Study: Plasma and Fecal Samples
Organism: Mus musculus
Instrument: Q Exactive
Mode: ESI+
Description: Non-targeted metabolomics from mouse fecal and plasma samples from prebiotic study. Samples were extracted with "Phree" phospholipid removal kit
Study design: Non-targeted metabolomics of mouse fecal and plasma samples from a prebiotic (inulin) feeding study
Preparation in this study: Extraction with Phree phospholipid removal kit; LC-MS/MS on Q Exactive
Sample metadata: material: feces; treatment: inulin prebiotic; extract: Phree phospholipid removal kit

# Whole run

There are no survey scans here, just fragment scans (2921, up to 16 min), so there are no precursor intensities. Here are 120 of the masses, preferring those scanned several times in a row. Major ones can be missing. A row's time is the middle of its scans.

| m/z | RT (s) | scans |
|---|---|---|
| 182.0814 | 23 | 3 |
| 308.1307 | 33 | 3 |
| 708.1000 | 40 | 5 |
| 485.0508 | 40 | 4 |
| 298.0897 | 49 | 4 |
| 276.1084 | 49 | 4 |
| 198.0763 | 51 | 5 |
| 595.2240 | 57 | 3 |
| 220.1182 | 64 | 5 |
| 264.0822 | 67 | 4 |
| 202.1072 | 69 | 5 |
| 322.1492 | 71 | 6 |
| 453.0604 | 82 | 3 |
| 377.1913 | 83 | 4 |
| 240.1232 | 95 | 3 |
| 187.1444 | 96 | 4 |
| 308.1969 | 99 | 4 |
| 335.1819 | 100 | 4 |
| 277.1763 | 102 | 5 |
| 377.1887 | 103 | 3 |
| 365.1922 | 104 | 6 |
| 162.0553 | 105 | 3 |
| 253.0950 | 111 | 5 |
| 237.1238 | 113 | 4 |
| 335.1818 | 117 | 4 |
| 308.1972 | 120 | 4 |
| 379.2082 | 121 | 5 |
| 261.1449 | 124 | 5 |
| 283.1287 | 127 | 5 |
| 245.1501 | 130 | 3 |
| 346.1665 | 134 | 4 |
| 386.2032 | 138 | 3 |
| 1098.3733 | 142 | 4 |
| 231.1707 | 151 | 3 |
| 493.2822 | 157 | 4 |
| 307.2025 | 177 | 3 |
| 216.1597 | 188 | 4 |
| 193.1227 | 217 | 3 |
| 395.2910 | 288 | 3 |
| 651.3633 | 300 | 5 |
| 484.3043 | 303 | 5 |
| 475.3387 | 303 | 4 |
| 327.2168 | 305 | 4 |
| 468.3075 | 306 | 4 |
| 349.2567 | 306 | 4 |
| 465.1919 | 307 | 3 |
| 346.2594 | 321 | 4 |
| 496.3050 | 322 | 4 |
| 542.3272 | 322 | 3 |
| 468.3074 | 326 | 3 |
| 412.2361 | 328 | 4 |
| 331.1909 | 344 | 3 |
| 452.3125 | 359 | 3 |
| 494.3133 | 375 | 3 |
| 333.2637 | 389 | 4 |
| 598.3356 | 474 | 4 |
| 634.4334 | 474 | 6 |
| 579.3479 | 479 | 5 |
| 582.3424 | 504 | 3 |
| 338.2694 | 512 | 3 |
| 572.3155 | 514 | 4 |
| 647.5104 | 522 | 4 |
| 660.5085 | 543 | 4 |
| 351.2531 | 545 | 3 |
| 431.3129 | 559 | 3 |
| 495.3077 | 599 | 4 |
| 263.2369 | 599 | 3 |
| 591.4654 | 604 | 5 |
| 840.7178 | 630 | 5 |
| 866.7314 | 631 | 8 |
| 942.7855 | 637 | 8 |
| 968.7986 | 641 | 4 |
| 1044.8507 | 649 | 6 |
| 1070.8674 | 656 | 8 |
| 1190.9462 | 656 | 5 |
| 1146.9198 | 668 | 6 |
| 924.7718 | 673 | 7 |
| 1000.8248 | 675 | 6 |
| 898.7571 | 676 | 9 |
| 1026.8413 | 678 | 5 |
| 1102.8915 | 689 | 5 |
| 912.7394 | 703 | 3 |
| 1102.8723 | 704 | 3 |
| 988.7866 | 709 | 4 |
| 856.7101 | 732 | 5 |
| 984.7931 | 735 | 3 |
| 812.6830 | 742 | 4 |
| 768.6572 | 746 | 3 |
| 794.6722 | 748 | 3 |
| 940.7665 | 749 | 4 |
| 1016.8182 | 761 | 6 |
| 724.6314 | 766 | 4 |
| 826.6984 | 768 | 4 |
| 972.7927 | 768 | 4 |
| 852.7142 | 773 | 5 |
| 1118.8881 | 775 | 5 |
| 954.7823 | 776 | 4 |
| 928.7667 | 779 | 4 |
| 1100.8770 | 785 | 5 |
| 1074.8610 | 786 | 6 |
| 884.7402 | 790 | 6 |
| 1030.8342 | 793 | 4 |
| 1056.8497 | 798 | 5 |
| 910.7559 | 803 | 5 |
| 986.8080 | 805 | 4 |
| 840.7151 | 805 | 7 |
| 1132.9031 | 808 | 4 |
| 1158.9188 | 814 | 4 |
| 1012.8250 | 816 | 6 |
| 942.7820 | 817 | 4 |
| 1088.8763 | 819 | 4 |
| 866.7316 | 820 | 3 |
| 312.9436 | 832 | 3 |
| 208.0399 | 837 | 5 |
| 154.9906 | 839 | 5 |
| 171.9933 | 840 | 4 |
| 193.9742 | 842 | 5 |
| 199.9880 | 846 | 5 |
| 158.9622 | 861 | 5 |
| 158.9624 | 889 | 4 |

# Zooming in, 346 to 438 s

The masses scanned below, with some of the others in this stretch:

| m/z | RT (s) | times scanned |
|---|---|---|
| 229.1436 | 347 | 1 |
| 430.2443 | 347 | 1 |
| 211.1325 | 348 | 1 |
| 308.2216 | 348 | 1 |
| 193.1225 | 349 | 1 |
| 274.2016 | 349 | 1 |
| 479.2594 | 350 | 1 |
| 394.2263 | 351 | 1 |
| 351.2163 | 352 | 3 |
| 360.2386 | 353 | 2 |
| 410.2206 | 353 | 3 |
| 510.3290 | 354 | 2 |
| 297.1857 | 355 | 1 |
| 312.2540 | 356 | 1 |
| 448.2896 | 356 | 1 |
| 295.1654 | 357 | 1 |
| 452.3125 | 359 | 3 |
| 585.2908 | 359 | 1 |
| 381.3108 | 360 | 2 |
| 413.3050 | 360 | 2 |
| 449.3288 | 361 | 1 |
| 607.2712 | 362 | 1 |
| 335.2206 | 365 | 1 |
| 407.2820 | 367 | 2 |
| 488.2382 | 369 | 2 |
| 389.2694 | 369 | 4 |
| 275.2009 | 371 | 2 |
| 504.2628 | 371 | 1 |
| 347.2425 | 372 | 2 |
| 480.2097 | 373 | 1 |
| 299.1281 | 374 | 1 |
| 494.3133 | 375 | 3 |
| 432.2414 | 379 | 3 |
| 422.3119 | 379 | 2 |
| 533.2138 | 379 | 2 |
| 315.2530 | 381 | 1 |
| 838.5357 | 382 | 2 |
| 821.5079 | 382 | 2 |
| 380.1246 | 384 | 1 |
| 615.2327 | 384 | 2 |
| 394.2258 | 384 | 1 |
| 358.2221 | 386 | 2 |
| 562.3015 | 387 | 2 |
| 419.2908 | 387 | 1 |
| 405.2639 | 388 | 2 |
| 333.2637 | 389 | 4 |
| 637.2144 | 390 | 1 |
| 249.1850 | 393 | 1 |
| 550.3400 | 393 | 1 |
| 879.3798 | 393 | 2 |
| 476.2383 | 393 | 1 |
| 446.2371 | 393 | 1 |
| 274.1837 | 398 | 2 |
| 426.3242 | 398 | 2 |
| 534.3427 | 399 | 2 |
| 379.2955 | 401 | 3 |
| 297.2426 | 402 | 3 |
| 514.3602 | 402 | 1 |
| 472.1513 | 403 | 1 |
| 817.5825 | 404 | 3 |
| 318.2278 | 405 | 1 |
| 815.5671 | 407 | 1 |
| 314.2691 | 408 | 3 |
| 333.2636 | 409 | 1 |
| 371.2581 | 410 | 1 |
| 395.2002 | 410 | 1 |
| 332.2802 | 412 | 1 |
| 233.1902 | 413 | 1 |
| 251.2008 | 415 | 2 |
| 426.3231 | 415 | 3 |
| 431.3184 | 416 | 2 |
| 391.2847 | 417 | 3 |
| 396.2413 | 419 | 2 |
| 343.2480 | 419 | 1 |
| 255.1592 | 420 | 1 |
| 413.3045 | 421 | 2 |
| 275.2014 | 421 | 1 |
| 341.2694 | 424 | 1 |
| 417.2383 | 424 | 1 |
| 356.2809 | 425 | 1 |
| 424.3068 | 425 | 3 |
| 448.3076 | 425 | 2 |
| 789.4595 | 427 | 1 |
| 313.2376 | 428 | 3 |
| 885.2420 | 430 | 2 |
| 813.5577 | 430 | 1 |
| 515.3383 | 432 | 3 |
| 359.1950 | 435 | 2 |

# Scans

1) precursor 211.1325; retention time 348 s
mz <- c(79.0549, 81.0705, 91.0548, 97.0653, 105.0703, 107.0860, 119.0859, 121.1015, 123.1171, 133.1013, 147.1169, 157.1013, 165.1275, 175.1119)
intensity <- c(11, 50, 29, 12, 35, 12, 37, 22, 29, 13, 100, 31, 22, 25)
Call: Precursor loses 2 H2O to 175.1119, CH2O2 to 165.1275, 3 H2O to 157.1013, CH2O2 + H2O to 147.1169. Fragments: 157.1013 C12H13+, 147.1169 C11H15+, 123.1171 C9H15+, 119.0859 C9H11+, 105.0703 C8H9+, 81.0705 C6H9+. Tentatively the lipid FA 12:2;O2 (C12H20O4, [M+H-H2O]+). Estimated probability 0.50.

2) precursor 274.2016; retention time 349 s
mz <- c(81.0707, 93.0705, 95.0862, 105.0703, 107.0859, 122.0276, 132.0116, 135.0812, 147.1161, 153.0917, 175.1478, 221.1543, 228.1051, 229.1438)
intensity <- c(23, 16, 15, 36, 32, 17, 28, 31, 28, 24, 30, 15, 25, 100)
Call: Precursor loses C2H7N to 229.1438. Ion formula probably C14H28NO4+. A better scan would help confirm this. Estimated probability 0.79.

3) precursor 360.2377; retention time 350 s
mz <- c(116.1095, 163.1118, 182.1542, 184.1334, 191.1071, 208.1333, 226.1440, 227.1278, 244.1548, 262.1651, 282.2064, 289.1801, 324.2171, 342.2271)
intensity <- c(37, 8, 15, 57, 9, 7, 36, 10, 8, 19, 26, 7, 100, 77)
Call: Precursor loses H2O to 342.2271, 2 H2O to 324.2171. Ion C18H34NO6+, likely [M+H]+ of C18H33NO6; structure open. A better scan would help confirm this. Estimated probability 0.88.

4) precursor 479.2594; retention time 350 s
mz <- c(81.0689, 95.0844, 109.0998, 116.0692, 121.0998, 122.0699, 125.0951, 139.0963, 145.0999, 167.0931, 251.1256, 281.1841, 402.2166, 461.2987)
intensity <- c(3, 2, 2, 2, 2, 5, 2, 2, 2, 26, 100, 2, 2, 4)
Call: Comes out with scan 1, and the two masses fit one molecule, C12H20O4, as [M+H-H2O]+ there and [2M+Na]+ here. Tentatively the lipid FA 12:2;O2 (C12H20O4, [2M+Na]+). This ion alone may not settle the call. Estimated probability 0.61.

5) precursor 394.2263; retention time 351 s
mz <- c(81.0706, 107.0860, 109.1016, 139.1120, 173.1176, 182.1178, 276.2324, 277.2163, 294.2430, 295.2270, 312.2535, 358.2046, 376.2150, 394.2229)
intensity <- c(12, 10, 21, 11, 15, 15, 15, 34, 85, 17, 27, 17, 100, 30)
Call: Precursor loses 2 H2O to 358.2046. By mass alone: 139.1120 C9H15O+, 109.1016 C8H13+, 107.0860 C8H11+, 81.0706 C6H9+. Tentative formulas, best first: C18H36NO6S+, score 0.52; C21H33ClN3O2+, score 0.15. If right, neutral C18H35NO6S, [M+H]+.

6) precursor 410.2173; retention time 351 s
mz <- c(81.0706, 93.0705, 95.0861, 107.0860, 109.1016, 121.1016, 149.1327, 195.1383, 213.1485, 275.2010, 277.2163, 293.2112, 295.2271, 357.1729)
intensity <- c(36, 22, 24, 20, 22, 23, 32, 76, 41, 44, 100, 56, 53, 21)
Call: Tentative formulas, best first: C21H32NO7+, score 0.83. Assuming C21H32NO7+: fragment formulas: 295.2271 C18H31O3+, 293.2112 C18H29O3+, 277.2163 C18H29O2+, 195.1383 C12H19O2+.

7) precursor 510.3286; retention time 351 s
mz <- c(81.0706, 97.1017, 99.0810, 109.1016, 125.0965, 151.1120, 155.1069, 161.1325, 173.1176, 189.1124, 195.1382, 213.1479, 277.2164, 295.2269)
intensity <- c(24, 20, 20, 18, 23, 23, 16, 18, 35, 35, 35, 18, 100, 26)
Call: Peaks explained: 277.2164 C18H29O2+, 195.1382 C12H19O2+, 173.1176 C9H17O3+. Ion C24H48NO10+, likely [M+NH4]+ of C24H44O10; structure open. Estimated probability 0.88.

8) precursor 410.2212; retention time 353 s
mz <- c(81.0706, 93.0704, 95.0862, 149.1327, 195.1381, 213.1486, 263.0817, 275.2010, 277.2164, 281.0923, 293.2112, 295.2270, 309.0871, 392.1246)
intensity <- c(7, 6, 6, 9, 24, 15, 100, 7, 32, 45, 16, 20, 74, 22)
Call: By mass alone: 149.1327 C11H17+, 95.0862 C7H11+, 93.0704 C7H9+, 81.0706 C6H9+.

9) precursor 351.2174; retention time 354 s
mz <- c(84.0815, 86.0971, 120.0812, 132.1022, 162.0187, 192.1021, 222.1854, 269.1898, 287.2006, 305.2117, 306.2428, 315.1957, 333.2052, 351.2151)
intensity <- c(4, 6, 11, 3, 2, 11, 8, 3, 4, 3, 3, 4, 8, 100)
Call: Precursor loses 2 H2O to 315.1957, CH2O2 to 305.2117. By mass alone: 132.1022 C6H14NO2+, 120.0812 C8H10N+, 86.0971 C5H12N+, 84.0815 C5H10N+. Often a marker: 120.0812 (phenylalanine immonium), 86.0971 (leucine or isoleucine immonium), 84.0815 (lysine or pipecolate immonium); isomers are possible.

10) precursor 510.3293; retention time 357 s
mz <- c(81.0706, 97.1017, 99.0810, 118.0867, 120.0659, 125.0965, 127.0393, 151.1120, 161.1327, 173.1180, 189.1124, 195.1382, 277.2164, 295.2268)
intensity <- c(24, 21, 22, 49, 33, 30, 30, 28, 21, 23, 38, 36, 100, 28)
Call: Composition C24H48NO10+; not identified further. A better scan would help confirm this. Estimated probability 0.92.

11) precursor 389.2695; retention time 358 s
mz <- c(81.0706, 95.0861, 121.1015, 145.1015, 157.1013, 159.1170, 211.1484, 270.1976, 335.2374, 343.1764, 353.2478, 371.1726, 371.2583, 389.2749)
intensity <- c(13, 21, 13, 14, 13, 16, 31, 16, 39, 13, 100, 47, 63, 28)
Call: Precursor loses H2O to 371.2583, 2 H2O to 353.2478, 3 H2O to 335.2374. Assigned ions: 371.2583 C24H35O3+, 353.2478 C24H33O2+, 335.2374 C24H31O+, 211.1484 C16H19+, 159.1170 C12H15+, 95.0861 C7H11+. Ion C24H37O4+, likely [M+H-2H2O]+ of C24H40O6; structure open. Estimated probability 0.83.
Possible structures (probability): 3beta,7alpha,12alpha-Trihydroxychol-5-en-24-oic Acid, CC(CCC(=O)O)C1CCC2C3C(O)C=C4CC(O)CCC4(C)C3CC(O)C12C as [M+H-H2O]+ 0.11; CC(CCC(=O)O)C1CCC2C3C(O)C(O)C4CC(O)CCC4(C)C3CC(O)C12C as [M+H-2H2O]+ 0.05; CC(CCC(=O)O)C1CCC2C3C(=O)C(O)C4CC(O)CCC4(C)C3CCC12C as [M+H-H2O]+ 0.04; not listed 0.80

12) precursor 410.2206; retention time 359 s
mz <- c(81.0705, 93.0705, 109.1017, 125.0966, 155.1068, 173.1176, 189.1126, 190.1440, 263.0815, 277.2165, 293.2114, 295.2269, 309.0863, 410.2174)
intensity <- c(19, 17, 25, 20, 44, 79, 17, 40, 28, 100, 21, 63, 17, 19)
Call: By mass alone: 173.1176 C9H17O3+, 125.0966 C8H13O+, 109.1017 C8H13+, 93.0705 C7H9+, 81.0705 C6H9+.

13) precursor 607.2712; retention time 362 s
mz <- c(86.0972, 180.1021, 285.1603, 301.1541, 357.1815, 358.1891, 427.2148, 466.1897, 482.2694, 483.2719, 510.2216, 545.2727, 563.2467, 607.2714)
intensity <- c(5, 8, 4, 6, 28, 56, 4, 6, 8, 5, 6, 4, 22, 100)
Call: By mass alone: 86.0972 C5H12N+.

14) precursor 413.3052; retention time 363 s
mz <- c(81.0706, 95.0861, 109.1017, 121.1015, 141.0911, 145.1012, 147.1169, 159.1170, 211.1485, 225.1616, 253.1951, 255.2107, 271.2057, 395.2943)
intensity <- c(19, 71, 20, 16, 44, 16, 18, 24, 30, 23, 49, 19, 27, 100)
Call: Precursor loses H2O to 395.2943. By mass alone: 159.1170 C12H15+, 147.1169 C11H15+, 109.1017 C8H13+, 95.0861 C7H11+, 81.0706 C6H9+.

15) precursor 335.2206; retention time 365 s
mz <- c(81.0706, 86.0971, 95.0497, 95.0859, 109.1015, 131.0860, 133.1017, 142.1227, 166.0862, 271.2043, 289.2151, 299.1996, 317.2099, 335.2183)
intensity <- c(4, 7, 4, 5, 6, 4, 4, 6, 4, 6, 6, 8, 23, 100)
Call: Precursor loses H2O to 317.2099, 2 H2O to 299.1996, CH2O2 to 289.2151, CH2O2 + H2O to 271.2043. By mass alone: 133.1017 C10H13+, 109.1015 C8H13+, 95.0859 C7H11+, 86.0971 C5H12N+, 81.0706 C6H9+. Often a marker: 86.0971 (leucine or isoleucine immonium); isomers are possible.

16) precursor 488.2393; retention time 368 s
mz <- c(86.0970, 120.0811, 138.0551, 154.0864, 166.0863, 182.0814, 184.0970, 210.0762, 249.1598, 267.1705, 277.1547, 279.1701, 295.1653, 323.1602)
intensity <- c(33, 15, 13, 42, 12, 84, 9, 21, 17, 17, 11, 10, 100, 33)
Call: Tentative formulas, best first: C25H34N3O7+, score 0.74. If right, neutral C25H33N3O7, [M+H]+. Assuming C25H34N3O7+: assigned product ions: 295.1653 C15H23N2O4+, 182.0814 C9H12NO3+, 154.0864 C8H12NO2+.

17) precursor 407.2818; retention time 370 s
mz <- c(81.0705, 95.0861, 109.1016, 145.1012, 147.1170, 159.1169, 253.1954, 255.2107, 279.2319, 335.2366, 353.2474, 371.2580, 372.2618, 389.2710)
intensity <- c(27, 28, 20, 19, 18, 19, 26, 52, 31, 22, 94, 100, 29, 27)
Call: Precursor loses H2O to 389.2710. Assigned ions: 389.2710 C24H37O4+, 371.2580 C24H35O3+, 353.2474 C24H33O2+, 279.2319 C18H31O2+, 255.2107 C19H27+, 95.0861 C7H11+. Ion C24H39O5+, likely [M+H]+ of C24H38O5; structure open. Estimated probability 0.78. Likely class: Steroids and steroid derivatives.

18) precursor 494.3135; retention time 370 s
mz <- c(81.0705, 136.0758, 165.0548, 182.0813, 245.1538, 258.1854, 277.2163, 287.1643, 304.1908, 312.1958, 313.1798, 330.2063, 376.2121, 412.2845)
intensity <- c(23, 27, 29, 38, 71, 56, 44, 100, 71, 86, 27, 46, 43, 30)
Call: Assigned ions: 330.2063 C20H28NO3+, 304.1908 C18H26NO3+, 287.1643 C18H23O3+, 277.2163 C18H29O2+, 258.1854 C17H24NO+, 245.1538 C16H21O2+. Ion C27H44NO7+, likely [M+H]+ of C27H43NO7; structure open. Estimated probability 0.89.

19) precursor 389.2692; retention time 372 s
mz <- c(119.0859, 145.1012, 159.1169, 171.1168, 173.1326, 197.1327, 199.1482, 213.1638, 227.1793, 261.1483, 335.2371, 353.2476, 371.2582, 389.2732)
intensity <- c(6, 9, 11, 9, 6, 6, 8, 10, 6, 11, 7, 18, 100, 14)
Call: Precursor loses H2O to 371.2582, 2 H2O to 353.2476. Composition C24H37O4+; not identified further. Estimated probability 0.97. Likely class: Steroids and steroid derivatives. A better scan would help confirm this.

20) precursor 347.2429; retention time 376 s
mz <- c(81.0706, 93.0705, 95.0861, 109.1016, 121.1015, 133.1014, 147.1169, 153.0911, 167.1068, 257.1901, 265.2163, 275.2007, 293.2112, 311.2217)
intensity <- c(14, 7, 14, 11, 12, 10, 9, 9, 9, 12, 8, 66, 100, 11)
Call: Precursor loses 2 H2O to 311.2217, 3 H2O to 293.2112. Ion C18H35O6+, likely [M+H]+ of C18H34O6; structure open. Estimated probability 0.99.

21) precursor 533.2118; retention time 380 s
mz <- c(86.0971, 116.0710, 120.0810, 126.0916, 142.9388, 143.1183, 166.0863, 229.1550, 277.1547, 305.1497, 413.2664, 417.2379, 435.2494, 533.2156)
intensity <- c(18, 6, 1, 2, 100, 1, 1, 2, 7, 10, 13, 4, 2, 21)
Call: By mass alone: 116.0710 C5H10NO2+, 86.0971 C5H12N+. Often a marker: 86.0971 (leucine or isoleucine immonium); isomers are possible.

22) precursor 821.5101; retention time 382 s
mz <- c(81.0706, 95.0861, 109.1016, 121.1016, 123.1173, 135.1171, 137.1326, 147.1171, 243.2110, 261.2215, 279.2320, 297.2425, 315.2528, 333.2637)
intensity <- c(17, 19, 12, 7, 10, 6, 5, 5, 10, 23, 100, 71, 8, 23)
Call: By mass alone: 123.1173 C9H15+, 121.1016 C9H13+, 109.1016 C8H13+, 95.0861 C7H11+, 81.0706 C6H9+.

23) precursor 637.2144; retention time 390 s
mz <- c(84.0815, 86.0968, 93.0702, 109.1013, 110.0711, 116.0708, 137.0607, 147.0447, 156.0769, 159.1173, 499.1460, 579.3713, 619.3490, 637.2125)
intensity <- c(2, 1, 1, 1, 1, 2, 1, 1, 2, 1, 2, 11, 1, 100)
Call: By mass alone: 159.1173 C12H15+, 156.0769 C6H10N3O2+, 116.0708 C5H10NO2+, 86.0968 C5H12N+, 84.0815 C5H10N+.

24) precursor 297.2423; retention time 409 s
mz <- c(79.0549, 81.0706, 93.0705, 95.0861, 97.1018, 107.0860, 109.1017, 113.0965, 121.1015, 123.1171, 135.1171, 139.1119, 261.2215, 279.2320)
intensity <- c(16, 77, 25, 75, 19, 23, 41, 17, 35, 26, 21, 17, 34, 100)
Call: Assigned ions: 279.2320 C18H31O2+, 109.1017 C8H13+, 95.0861 C7H11+, 81.0706 C6H9+. Composition C18H33O3+; not identified further. Estimated probability 1.00.

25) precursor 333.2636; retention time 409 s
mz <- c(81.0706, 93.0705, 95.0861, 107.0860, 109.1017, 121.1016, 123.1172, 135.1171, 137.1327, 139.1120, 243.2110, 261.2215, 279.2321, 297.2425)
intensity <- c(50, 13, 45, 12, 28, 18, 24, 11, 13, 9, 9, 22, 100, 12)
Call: Fragments: 279.2321 C18H31O2+, 261.2215 C18H29O+, 123.1172 C9H15+, 109.1017 C8H13+, 95.0861 C7H11+, 81.0706 C6H9+. Ion C18H37O5+, likely [M+H]+ of C18H36O5; structure open. Estimated probability 1.00.

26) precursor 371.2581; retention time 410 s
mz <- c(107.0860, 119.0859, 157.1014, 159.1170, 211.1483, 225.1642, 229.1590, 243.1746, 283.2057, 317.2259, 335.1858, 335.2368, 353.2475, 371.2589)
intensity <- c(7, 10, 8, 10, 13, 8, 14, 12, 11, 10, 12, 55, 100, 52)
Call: Fragments: 353.2475 C24H33O2+, 335.2368 C24H31O+. Composition C24H35O3+; not identified further. Estimated probability 1.00.

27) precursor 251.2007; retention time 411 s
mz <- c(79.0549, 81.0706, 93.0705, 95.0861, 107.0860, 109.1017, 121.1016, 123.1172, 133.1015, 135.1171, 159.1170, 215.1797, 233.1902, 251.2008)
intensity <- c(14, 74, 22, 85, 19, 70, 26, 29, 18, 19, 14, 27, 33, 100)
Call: Assigned ions: 109.1017 C8H13+, 95.0861 C7H11+, 81.0706 C6H9+. Composition C16H27O2+; not identified further. Estimated probability 1.00.

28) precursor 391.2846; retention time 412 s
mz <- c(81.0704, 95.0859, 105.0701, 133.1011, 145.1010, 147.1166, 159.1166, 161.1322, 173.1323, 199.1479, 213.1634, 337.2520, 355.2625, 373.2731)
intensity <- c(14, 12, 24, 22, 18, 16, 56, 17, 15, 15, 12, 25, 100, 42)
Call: Fragment formulas: 373.2731 C24H37O3+, 355.2625 C24H35O2+, 337.2520 C24H33O+, 159.1166 C12H15+, 133.1011 C10H13+, 105.0701 C8H9+. Composition C24H39O4+; not identified further. Estimated probability 1.00. Likely class: Steroids and steroid derivatives.

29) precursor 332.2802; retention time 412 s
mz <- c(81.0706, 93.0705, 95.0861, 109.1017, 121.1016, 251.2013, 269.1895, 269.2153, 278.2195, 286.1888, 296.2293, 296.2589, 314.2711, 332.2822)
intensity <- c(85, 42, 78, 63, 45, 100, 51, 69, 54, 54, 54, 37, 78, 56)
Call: Fragment formulas: 314.2711 C18H36NO3+, 251.2013 C16H27O2+, 81.0706 C6H9+. Composition C18H38NO4+; not identified further. Estimated probability 0.96.

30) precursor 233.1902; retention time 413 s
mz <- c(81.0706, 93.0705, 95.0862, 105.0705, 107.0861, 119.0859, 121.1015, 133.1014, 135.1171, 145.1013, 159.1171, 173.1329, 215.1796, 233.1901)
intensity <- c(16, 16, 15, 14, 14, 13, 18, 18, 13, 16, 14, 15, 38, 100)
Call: Assigned ions: 215.1796 C16H23+, 121.1015 C9H13+. Composition C16H25O+; not identified further. Estimated probability 1.00.

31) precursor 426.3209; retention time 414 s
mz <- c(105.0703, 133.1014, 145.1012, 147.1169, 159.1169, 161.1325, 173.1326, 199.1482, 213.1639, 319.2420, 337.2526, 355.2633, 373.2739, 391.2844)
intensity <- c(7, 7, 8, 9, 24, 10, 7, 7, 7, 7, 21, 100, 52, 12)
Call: Fragment formulas: 373.2739 C24H37O3+, 355.2633 C24H35O2+, 159.1169 C12H15+. Muricholic acid, CC(CCC(=O)O)C1CCC2C3C(O)C(O)C4CC(O)CCC4(C)C3CCC12C or a close isomer (C24H40O5, [M+NH4]+). Estimated probability 0.95.
Possible structures for C24H40O5 [M+NH4]+ (probability): Muricholic acid, CC(CCC(=O)O)C1CCC2C3C(O)C(O)C4CC(O)CCC4(C)C3CCC12C 0.49; CC(CCC(=O)O)C1CCC2C3C(O)CC4CC(O)CCC4(C)C3C(O)CC12C 0.05; not listed 0.46

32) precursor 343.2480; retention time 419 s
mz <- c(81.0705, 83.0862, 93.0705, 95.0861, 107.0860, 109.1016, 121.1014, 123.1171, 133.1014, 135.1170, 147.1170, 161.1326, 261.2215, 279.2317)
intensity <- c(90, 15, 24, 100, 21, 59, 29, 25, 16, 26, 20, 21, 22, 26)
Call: Fragments: 109.1016 C8H13+, 95.0861 C7H11+, 81.0705 C6H9+. Ion C19H35O5+, likely [M+H]+ of C19H34O5; structure open. Estimated probability 0.80.
Possible structures for C19H34O5 [M+H]+ (probability): 8-oxononadecanedioic acid, O=C(O)CCCCCCCCCCC(=O)CCCCCCC(=O)O 0.07; 10-oxononadecanedioic acid, O=C(O)CCCCCCCCC(=O)CCCCCCCCC(=O)O (in silico) 0.07; 2,2,14,14-tetramethyl-8-oxopentadecanedioic acid, CC(C)(CCCCCC(=O)CCCCCC(C)(C)C(=O)O)C(=O)O 0.03; not listed 0.83

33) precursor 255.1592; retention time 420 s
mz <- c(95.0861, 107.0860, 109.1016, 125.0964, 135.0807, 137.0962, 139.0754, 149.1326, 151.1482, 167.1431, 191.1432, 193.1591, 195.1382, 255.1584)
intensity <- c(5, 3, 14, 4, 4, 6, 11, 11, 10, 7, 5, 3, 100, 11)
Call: Fragments: 195.1382 C12H19O2+, 109.1016 C8H13+. Composition C14H23O4+; not identified further. Estimated probability 0.99.

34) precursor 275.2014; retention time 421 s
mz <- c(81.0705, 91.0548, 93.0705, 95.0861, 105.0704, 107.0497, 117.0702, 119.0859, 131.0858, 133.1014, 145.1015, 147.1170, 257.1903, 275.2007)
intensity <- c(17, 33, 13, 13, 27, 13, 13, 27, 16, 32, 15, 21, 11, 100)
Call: Assigned product ions: 147.1170 C11H15+, 133.1014 C10H13+, 119.0859 C9H11+, 105.0704 C8H9+, 91.0548 C7H7+, 81.0705 C6H9+. Composition C18H27O2+; not identified further. Estimated probability 1.00.

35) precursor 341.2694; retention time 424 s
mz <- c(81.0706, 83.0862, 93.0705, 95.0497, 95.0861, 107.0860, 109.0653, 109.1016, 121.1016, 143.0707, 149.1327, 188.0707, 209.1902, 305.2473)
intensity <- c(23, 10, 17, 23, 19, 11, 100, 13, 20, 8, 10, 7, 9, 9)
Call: Peaks explained: 121.1016 C9H13+, 109.0653 C7H9O+, 95.0497 C6H7O+, 81.0706 C6H9+. Composition C20H37O4+; not identified further. Estimated probability 1.00.

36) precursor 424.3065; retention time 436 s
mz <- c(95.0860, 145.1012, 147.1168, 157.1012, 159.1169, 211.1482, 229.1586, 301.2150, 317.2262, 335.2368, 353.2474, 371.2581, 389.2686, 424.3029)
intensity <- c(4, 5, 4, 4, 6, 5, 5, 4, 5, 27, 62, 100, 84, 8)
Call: Fragment formulas: 389.2686 C24H37O4+, 371.2581 C24H35O3+, 353.2474 C24H33O2+, 335.2368 C24H31O+. Composition C24H42NO5+; not identified further. Estimated probability 1.00. Likely class: Steroids and steroid derivatives.

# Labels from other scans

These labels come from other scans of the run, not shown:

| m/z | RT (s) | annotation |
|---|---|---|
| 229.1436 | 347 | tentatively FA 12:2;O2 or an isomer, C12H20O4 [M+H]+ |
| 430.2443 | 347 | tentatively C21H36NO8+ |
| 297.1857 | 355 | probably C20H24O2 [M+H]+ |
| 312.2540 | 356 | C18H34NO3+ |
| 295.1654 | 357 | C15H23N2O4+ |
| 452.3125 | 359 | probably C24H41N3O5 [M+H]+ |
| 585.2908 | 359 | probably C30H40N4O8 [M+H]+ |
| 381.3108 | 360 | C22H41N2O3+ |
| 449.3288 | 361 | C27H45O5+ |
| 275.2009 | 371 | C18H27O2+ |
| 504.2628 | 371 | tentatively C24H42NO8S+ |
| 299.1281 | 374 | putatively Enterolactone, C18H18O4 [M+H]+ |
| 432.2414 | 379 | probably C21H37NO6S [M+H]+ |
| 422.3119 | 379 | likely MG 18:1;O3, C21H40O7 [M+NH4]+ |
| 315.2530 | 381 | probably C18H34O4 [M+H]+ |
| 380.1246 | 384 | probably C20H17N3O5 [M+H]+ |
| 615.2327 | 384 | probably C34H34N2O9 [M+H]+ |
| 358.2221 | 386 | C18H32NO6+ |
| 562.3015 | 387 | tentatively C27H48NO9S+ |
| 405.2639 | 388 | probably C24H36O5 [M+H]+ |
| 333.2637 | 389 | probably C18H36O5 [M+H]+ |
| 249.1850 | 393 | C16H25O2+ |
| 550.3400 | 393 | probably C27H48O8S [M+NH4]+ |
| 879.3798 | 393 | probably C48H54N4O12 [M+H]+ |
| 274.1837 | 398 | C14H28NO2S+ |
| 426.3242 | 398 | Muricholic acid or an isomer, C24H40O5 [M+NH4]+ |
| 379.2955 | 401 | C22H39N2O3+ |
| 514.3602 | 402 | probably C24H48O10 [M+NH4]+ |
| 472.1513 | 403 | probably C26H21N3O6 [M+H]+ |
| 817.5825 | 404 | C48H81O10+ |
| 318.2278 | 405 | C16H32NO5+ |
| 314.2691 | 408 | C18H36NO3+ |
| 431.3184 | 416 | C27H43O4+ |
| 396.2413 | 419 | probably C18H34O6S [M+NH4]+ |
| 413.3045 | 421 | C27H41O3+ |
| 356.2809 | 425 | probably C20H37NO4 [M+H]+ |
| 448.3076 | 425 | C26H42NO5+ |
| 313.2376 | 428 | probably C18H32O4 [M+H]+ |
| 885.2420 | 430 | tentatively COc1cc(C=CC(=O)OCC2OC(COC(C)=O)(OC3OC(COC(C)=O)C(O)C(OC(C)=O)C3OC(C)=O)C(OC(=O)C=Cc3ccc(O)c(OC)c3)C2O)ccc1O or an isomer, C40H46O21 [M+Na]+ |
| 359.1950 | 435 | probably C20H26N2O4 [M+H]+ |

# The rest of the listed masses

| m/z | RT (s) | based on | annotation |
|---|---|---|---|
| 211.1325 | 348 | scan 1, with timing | probably [M+H-H2O]+ of the molecule that gives 229.1436 (tentatively FA 12:2;O2 or an isomer) |
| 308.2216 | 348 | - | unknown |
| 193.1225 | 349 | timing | probably [M+H-2H2O]+ of the molecule that gives 229.1436 (tentatively FA 12:2;O2 or an isomer) |
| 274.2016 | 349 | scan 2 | tentatively C14H28NO4+ |
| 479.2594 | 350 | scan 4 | tentatively FA 12:2;O2, C12H20O4 [2M+Na]+ |
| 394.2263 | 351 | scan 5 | unknown |
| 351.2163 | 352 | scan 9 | unknown |
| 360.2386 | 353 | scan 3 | probably C18H33NO6 [M+H]+ |
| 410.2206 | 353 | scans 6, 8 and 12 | unknown |
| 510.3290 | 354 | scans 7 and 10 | probably C24H44O10 [M+NH4]+ |
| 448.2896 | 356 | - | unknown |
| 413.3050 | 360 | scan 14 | unknown |
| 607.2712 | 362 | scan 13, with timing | probably [M+Na]+ of the molecule that gives 585.2908 (C30H40N4O8) |
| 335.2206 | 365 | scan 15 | unknown |
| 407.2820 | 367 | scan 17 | probably C24H38O5 [M+H]+ |
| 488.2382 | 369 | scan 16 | unknown |
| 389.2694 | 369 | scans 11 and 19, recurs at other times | probably C24H40O6 [M+H-2H2O]+ (perhaps background, or a peak's tail) |
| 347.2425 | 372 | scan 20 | probably C18H34O6 [M+H]+ |
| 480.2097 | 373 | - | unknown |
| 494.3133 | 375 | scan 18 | probably C27H43NO7 [M+H]+ |
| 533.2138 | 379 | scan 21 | unknown |
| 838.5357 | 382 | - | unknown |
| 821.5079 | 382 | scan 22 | unknown |
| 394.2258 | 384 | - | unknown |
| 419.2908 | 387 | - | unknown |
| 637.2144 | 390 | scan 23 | unknown |
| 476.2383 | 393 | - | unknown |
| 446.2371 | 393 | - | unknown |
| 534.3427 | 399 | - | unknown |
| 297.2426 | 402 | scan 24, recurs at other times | C18H33O3+ (perhaps background, or a peak's tail) |
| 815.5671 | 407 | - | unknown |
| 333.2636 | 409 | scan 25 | probably C18H36O5 [M+H]+ |
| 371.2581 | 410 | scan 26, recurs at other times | C24H35O3+ (perhaps background, or a peak's tail) |
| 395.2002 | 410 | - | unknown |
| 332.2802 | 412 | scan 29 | C18H38NO4+ |
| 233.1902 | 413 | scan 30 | C16H25O+ |
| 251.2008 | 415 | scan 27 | C16H27O2+ |
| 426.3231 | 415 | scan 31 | Muricholic acid or an isomer, C24H40O5 [M+NH4]+ |
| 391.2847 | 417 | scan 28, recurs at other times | C24H39O4+ (perhaps background, or a peak's tail) |
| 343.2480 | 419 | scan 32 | probably C19H34O5 [M+H]+ |
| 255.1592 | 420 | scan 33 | C14H23O4+ |
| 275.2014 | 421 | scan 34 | C18H27O2+ |
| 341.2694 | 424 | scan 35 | C20H37O4+ |
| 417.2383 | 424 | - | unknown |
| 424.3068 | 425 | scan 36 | C24H42NO5+ |
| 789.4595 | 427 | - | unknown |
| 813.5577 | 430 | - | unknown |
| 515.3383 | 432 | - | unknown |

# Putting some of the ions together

- At 347 s, 3 masses probably come from one molecule, tentatively FA 12:2;O2 or an isomer (C12H20O4): 229.1436 [M+H]+, 211.1325 [M+H-H2O]+ and 193.1225 [M+H-2H2O]+.
- At 359 s, 2 masses probably come from one molecule, C30H40N4O8: 585.2908 [M+H]+ and 607.2712 [M+Na]+.